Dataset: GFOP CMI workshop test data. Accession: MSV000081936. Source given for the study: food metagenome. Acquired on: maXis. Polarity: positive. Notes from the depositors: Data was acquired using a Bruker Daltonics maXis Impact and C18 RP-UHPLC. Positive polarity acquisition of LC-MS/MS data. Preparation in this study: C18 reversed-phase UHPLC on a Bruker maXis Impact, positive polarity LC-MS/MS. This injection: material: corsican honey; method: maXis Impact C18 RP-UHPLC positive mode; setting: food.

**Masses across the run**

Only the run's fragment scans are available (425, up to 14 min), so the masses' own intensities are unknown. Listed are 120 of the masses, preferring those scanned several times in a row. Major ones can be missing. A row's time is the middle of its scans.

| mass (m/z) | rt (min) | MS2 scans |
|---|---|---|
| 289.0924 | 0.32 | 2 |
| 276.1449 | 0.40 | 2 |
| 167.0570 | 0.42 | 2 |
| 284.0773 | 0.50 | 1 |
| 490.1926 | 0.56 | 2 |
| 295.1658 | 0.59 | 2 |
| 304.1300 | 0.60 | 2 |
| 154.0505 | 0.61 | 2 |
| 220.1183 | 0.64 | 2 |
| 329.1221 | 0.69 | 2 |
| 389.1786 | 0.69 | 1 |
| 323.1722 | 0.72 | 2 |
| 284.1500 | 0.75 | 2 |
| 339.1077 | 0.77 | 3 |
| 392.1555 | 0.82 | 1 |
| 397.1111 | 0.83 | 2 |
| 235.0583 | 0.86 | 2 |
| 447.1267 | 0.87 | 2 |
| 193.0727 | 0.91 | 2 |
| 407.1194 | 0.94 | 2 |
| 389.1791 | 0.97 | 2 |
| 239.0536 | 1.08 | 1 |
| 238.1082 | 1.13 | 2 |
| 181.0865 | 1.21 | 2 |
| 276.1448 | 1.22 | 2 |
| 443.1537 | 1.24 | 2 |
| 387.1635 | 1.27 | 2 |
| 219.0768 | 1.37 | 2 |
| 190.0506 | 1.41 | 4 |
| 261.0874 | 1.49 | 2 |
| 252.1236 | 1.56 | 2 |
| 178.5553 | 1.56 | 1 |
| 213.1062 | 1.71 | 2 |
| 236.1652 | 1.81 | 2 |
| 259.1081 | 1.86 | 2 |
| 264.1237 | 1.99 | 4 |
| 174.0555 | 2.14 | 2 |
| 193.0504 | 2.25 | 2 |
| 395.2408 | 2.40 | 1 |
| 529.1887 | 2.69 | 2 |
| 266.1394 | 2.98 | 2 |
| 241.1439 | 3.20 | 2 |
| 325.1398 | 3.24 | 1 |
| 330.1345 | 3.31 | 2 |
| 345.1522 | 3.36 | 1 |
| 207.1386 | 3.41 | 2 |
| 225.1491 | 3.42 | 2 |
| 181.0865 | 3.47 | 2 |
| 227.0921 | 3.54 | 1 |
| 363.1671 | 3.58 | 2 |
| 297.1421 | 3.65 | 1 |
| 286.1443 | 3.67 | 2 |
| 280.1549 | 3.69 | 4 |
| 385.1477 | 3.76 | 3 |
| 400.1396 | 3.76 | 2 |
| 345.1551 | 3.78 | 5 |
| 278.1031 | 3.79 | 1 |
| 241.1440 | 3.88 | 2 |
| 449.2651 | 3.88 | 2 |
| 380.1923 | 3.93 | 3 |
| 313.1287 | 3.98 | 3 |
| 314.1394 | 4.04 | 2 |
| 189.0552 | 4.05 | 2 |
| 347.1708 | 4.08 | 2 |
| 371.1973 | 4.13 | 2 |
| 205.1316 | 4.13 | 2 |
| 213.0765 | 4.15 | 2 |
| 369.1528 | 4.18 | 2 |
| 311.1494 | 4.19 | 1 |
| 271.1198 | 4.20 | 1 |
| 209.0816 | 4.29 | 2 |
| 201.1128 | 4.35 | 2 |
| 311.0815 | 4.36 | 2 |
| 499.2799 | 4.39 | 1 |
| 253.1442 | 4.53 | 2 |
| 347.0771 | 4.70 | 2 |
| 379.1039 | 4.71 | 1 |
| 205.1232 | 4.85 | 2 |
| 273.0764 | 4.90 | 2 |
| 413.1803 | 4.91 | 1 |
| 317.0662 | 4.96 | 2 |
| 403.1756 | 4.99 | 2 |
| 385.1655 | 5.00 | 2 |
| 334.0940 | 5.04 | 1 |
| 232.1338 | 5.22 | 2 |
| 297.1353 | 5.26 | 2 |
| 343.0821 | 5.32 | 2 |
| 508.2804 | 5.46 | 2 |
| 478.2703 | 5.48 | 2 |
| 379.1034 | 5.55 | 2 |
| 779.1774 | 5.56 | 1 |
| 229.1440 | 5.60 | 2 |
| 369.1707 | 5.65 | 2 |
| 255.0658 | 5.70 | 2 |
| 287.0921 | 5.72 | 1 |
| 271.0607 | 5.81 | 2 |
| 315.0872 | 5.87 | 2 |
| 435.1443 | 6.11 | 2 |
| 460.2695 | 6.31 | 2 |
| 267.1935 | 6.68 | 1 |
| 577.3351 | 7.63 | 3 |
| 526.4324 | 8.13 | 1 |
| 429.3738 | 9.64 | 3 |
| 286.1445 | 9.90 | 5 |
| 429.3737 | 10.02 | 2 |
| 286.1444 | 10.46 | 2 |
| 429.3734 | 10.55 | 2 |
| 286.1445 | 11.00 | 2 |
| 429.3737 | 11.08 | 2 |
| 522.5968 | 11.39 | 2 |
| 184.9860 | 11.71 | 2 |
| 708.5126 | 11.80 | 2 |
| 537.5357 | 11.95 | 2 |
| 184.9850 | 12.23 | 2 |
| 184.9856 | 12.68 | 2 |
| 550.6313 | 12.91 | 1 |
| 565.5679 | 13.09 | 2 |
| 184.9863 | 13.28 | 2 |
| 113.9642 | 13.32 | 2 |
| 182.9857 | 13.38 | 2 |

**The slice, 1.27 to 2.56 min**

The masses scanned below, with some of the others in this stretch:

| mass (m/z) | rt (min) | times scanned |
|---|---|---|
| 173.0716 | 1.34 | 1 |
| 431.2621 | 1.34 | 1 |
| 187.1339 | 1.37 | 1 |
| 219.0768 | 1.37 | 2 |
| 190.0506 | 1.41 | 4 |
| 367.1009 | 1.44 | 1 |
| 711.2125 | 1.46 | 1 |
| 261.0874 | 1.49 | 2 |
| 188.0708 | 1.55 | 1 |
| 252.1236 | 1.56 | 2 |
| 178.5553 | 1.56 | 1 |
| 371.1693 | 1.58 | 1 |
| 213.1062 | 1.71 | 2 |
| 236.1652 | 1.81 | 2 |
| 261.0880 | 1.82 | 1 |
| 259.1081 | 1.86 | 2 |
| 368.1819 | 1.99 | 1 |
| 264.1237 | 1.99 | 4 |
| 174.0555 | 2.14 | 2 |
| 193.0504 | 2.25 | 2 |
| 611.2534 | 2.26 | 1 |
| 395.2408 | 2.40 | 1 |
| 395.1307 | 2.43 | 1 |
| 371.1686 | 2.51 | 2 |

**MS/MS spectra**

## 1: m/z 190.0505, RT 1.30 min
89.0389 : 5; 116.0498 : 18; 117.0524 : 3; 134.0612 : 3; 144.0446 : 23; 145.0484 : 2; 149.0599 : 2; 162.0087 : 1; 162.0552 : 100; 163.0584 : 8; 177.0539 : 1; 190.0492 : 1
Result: Fragment formulas: 162.0552 C9H8NO2+, 144.0446 C9H6NO+, 116.0498 C8H6N+. [M+H]+ of Kynurenic acid (C10H7NO3); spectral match. O=C(O)c1cc(=O)c2ccccc2[nH]1 Could also be 1-oxo-1,2-dihydroisoquinoline-3-carboxylic acid (O=C(O)c1cc2ccccc2c(=O)[nH]1). Class: Organoheterocyclic compounds > Quinolines and derivatives.

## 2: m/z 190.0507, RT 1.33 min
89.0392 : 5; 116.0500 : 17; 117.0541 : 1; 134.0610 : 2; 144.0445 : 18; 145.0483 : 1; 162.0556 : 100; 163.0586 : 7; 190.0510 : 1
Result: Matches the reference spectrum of Kynurenic acid. Formula C10H7NO3, ion [M+H]+, structure O=C(O)c1cc(=O)c2ccccc2[nH]1. The spectrum does not separate it from 1-oxo-1,2-dihydroisoquinoline-3-carboxylic acid (O=C(O)c1cc2ccccc2c(=O)[nH]1). Belongs to Quinolines and derivatives.

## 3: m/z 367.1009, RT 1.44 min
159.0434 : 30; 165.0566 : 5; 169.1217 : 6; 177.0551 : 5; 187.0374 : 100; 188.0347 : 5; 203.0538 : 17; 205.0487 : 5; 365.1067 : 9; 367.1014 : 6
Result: Fragments: 205.0487 C9H10NaO4+, 203.0538 C6H12NaO6+, 187.0374 C9H8NaO3+, 177.0551 C10H9O3+. Likely formula C15H20O9 ([M+Na]+, ion C15H20NaO9+).

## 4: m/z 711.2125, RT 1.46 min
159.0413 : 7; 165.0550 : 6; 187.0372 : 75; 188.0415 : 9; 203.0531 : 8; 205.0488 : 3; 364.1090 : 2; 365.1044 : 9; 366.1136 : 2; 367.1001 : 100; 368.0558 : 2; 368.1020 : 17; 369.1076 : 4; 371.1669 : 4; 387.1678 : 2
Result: Comes out with scan 3, and together they fit one molecule, C15H20O9, as [M+Na]+ there and [2M+Na]+ here. The ion is then C30H40NaO18+.

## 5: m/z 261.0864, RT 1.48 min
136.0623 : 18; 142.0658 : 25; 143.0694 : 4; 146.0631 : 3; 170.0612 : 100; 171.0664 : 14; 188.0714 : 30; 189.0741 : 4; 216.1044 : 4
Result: Fragment formulas: 188.0714 C11H10NO2+, 170.0612 C11H8NO+, 142.0658 C10H8N+. [M+H]+ of C13H12N2O4; best candidate, uncertain: O=C(O)C1Cc2c([nH]c3ccccc23)C(C(=O)O)N1.
Candidates for C13H12N2O4 [M+H]+, with the chance of each:
O=C(O)C1Cc2c([nH]c3ccccc23)C(C(=O)O)N1 (0.58)
other (0.42)

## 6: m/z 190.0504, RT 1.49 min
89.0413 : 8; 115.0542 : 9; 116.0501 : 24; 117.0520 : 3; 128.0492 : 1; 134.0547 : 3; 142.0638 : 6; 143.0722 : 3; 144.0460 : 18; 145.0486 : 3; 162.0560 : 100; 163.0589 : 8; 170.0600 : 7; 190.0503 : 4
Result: Ion formula probably C10H8NO3+. This spectrum alone may not be enough to confirm it.
Candidates for C10H7NO3 [M+H]+, with the chance of each:
Kynurenic acid, O=C(O)c1cc(=O)c2ccccc2[nH]1 (0.57)
8-hydroxy-2-quinolinecarboxylic acid, O=C(O)c1ccc2cccc(O)c2n1 (0.04)
other (0.39)

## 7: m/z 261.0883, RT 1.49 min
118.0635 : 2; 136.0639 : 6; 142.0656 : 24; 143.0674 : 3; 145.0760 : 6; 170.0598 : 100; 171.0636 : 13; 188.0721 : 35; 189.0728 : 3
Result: Fragment formulas: 188.0721 C11H10NO2+, 170.0598 C11H8NO+, 142.0656 C10H8N+. [M+H]+ of C13H12N2O4; best candidate, uncertain: O=C(O)C1Cc2c([nH]c3ccccc23)C(C(=O)O)N1.
Candidates for C13H12N2O4 [M+H]+, with the chance of each:
O=C(O)C1Cc2c([nH]c3ccccc23)C(C(=O)O)N1 (0.59)
other (0.41)

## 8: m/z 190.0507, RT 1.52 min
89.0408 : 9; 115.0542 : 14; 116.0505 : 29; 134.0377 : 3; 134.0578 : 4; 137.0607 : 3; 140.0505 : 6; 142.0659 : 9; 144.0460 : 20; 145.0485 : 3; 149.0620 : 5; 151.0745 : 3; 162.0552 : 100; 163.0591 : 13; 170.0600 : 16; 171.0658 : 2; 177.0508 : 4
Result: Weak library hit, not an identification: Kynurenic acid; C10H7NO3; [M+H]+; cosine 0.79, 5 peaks. Candidate ion formulas, none certain: C10H8NO3+ 0.93. The first would be C10H7NO3 as [M+H]+. Precursor loses CO to 162.0552, CH2O2 to 144.0460, C2H2O3 to 116.0505. Small ions: 142.0659 C10H8N+, 140.0505 C10H6N+, 116.0505 C8H6N+, 115.0542 C9H7+.

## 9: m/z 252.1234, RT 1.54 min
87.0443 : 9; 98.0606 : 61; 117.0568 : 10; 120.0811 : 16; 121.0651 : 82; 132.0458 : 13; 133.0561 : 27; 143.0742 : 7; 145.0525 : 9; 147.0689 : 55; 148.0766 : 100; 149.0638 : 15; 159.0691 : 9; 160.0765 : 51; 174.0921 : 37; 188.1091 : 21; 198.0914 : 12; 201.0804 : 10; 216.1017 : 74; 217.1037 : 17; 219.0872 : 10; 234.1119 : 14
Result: [M+H]+ of C13H17NO4; best candidate, uncertain: 4-[[2-(4-methoxyphenyl)-2-oxoethyl]amino]butanoic acid, COc1ccc(C(=O)CNCCCC(=O)O)cc1. Class: Organooxygen compounds.
Candidates for C13H17NO4 [M+H]+, with the chance of each:
4-[[2-(4-methoxyphenyl)-2-oxoethyl]amino]butanoic acid, COc1ccc(C(=O)CNCCCC(=O)O)cc1 (0.70)
other (0.30)

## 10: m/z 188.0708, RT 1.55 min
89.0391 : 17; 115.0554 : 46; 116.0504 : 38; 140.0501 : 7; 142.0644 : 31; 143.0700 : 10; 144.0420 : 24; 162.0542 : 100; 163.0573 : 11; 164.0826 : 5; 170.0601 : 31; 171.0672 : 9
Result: Ion formula probably C11H10NO2+. This spectrum alone may not be enough to confirm it.

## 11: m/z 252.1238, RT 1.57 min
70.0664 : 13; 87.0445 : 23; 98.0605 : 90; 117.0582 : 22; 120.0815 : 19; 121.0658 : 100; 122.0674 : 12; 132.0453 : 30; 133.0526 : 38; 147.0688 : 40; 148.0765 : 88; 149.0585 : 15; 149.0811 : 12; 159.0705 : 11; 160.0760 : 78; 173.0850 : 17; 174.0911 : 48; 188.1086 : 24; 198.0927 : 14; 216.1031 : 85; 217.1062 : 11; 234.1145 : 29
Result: Assigned product ions: 148.0765 C9H10NO+, 121.0658 C8H9O+, 98.0605 C5H8NO+. [M+H]+ of C13H17NO4; best candidate, uncertain: 4-[[2-(4-methoxyphenyl)-2-oxoethyl]amino]butanoic acid, COc1ccc(C(=O)CNCCCC(=O)O)cc1. Class: Organooxygen compounds.
Candidates for C13H17NO4 [M+H]+, with the chance of each:
4-[[2-(4-methoxyphenyl)-2-oxoethyl]amino]butanoic acid, COc1ccc(C(=O)CNCCCC(=O)O)cc1 (0.69)
other (0.31)

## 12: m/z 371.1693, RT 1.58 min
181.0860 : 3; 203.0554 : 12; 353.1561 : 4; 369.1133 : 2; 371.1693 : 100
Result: Likely formula C16H28O8 ([M+Na]+, ion C16H28NaO8+). This scan alone may not settle the call.

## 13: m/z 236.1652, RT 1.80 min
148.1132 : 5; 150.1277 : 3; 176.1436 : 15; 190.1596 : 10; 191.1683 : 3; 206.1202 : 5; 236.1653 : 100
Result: Likely formula C14H21NO2 ([M+H]+, ion C14H22NO2+).

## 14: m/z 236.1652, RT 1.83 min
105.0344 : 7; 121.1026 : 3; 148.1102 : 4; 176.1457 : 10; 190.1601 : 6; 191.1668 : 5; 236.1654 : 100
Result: Likely formula C14H21NO2 ([M+H]+, ion C14H22NO2+).

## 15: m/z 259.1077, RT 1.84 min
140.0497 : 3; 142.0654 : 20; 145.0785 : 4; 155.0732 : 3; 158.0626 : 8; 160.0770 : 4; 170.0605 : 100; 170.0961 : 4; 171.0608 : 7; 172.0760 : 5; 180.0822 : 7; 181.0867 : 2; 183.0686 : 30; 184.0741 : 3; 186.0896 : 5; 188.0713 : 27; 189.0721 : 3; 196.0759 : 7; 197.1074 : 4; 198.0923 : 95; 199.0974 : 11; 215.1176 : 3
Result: Likely formula C14H14N2O3 ([M+H]+, ion C14H15N2O3+).

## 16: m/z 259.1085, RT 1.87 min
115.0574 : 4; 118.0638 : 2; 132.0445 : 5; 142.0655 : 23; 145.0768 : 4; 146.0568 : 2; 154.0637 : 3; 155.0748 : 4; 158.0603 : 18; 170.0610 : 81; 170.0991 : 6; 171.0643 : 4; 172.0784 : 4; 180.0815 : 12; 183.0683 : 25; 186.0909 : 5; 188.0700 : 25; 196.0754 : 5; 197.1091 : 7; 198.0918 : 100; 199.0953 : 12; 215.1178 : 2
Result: Likely formula C14H14N2O3 ([M+H]+, ion C14H15N2O3+).

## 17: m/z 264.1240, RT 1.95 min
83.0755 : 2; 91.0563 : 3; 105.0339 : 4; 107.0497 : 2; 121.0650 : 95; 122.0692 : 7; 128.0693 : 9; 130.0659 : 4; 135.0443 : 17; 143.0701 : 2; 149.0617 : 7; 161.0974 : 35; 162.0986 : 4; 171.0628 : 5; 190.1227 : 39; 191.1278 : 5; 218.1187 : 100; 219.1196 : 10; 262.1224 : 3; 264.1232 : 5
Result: Likely formula C14H17NO4 ([M+H]+, ion C14H18NO4+). Class: Organooxygen compounds.
Candidates for C14H17NO4 [M+H]+, with the chance of each:
COc1ccc(C(=O)CN2CCCC2C(=O)O)cc1 (in silico) (0.14)
COc1cccc(C(=O)CN2CCCC2C(=O)O)c1 (in silico) (0.04)
other (0.82)

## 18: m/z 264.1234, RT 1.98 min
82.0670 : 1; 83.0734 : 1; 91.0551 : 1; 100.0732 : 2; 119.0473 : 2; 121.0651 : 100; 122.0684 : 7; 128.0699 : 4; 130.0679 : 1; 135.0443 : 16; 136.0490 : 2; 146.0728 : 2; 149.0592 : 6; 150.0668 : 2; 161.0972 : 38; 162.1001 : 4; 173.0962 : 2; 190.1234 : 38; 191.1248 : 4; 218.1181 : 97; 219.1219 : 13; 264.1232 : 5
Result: Likely formula C14H17NO4 ([M+H]+, ion C14H18NO4+). Class: Organooxygen compounds.
Candidates for C14H17NO4 [M+H]+, with the chance of each:
COc1ccc(C(=O)CN2CCCC2C(=O)O)cc1 (in silico) (0.14)
COc1cccc(C(=O)CN2CCCC2C(=O)O)c1 (in silico) (0.04)
other (0.82)

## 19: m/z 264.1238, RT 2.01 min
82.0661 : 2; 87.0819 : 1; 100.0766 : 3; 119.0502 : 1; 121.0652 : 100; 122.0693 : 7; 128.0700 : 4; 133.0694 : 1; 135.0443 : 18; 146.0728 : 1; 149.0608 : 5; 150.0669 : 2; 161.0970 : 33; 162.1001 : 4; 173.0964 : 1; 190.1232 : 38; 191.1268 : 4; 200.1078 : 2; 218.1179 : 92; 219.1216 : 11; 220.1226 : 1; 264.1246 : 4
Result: Likely formula C14H17NO4 ([M+H]+, ion C14H18NO4+). Class: Organooxygen compounds.
Candidates for C14H17NO4 [M+H]+, with the chance of each:
COc1ccc(C(=O)CN2CCCC2C(=O)O)cc1 (in silico) (0.14)
COc1cccc(C(=O)CN2CCCC2C(=O)O)c1 (in silico) (0.04)
other (0.82)

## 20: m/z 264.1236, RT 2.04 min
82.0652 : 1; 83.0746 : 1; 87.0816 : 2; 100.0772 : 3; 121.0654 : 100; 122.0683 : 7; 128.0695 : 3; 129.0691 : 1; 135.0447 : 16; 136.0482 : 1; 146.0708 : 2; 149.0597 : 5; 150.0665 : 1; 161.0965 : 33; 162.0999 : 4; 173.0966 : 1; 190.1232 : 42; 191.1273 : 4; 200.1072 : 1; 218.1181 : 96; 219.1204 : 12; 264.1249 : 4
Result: Likely formula C14H17NO4 ([M+H]+, ion C14H18NO4+). Class: Organooxygen compounds.
Candidates for C14H17NO4 [M+H]+, with the chance of each:
COc1ccc(C(=O)CN2CCCC2C(=O)O)cc1 (in silico) (0.14)
COc1cccc(C(=O)CN2CCCC2C(=O)O)c1 (in silico) (0.04)
other (0.82)

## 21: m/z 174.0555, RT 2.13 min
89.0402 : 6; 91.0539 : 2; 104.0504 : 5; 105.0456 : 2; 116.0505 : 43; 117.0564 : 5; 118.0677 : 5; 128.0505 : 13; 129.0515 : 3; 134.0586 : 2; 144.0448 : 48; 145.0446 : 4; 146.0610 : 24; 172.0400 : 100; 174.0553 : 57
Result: Likely formula C10H7NO2 ([M+H]+, ion C10H8NO2+). Class: Quinolines and derivatives.
Candidates for C10H7NO2 [M+H]+, with the chance of each:
4-oxo-1H-quinoline-3-carbaldehyde, O=Cc1c[nH]c2ccccc2c1=O (0.46)
other (0.54)

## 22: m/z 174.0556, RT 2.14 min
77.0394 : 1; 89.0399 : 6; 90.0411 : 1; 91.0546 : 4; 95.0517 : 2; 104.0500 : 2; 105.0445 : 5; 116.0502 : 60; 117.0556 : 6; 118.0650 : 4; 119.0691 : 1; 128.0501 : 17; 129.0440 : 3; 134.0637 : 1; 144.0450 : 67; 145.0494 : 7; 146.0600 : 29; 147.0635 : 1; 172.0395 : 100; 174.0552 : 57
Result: Likely formula C10H7NO2 ([M+H]+, ion C10H8NO2+). Class: Quinolines and derivatives.
Candidates for C10H7NO2 [M+H]+, with the chance of each:
4-oxo-1H-quinoline-3-carbaldehyde, O=Cc1c[nH]c2ccccc2c1=O (0.46)
other (0.54)

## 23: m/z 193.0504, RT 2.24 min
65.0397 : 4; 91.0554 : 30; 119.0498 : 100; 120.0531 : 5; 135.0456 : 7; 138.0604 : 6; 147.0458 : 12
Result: Likely formula C10H8O4 ([M+H]+, ion C10H9O4+).

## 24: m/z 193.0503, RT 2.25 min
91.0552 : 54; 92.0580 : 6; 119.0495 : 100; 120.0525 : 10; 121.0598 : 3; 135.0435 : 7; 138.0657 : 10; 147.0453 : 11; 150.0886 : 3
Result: Likely formula C10H8O4 ([M+H]+, ion C10H9O4+).

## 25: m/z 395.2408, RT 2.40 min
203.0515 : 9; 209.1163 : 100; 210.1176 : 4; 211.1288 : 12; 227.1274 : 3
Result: Ion formula probably C20H36NaO6+.

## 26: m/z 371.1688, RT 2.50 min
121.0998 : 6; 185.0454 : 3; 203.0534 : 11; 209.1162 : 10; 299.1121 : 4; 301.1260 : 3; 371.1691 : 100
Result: Likely formula C16H28O8 ([M+Na]+, ion C16H28NaO8+).

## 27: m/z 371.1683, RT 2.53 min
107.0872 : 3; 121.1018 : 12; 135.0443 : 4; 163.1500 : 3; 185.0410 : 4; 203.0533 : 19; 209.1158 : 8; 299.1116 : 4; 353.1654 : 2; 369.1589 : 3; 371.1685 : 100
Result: Likely formula C16H28O8 ([M+Na]+, ion C16H28NaO8+).

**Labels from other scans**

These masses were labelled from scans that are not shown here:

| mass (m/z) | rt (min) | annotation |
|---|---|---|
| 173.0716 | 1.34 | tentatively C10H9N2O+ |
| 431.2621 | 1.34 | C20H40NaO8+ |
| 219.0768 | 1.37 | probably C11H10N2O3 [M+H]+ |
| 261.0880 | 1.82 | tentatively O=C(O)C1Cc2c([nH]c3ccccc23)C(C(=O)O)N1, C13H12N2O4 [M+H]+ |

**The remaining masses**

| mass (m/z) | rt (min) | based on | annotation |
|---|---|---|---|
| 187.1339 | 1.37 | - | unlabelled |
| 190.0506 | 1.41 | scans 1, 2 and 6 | putatively Kynurenic acid or an isomer, C10H7NO3 [M+H]+ |
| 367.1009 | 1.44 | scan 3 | probably C15H20O9 [M+Na]+ |
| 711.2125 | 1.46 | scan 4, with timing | probably [2M+Na]+ of the molecule that gives 367.1009 (C15H20O9) |
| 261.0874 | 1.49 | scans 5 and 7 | tentatively O=C(O)C1Cc2c([nH]c3ccccc23)C(C(=O)O)N1, C13H12N2O4 [M+H]+ |
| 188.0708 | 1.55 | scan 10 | tentatively C11H10NO2+ |
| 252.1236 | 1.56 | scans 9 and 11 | tentatively 4-[[2-(4-methoxyphenyl)-2-oxoethyl]amino]butanoic acid, C13H17NO4 [M+H]+ |
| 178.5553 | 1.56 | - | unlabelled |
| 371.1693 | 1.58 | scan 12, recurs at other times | probably C16H28O8 [M+Na]+ (perhaps background, or a peak's tail) |
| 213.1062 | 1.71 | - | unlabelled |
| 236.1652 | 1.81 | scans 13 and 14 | probably C14H21NO2 [M+H]+ |
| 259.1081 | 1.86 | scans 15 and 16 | probably C14H14N2O3 [M+H]+ |
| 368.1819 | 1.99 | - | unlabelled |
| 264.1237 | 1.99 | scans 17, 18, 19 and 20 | probably C14H17NO4 [M+H]+ |
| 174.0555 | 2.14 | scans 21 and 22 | probably C10H7NO2 [M+H]+ |
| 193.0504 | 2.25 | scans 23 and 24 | probably C10H8O4 [M+H]+ |
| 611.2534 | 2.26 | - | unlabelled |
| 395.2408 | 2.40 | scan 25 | tentatively C20H36NaO6+ |
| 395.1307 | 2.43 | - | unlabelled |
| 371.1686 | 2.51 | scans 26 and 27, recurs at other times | probably C16H28O8 [M+Na]+ (perhaps background, or a peak's tail) |

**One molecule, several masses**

- At 1.44 min, 2 masses probably come from one molecule, C15H20O9: 367.1009 [M+Na]+ and 711.2125 [2M+Na]+.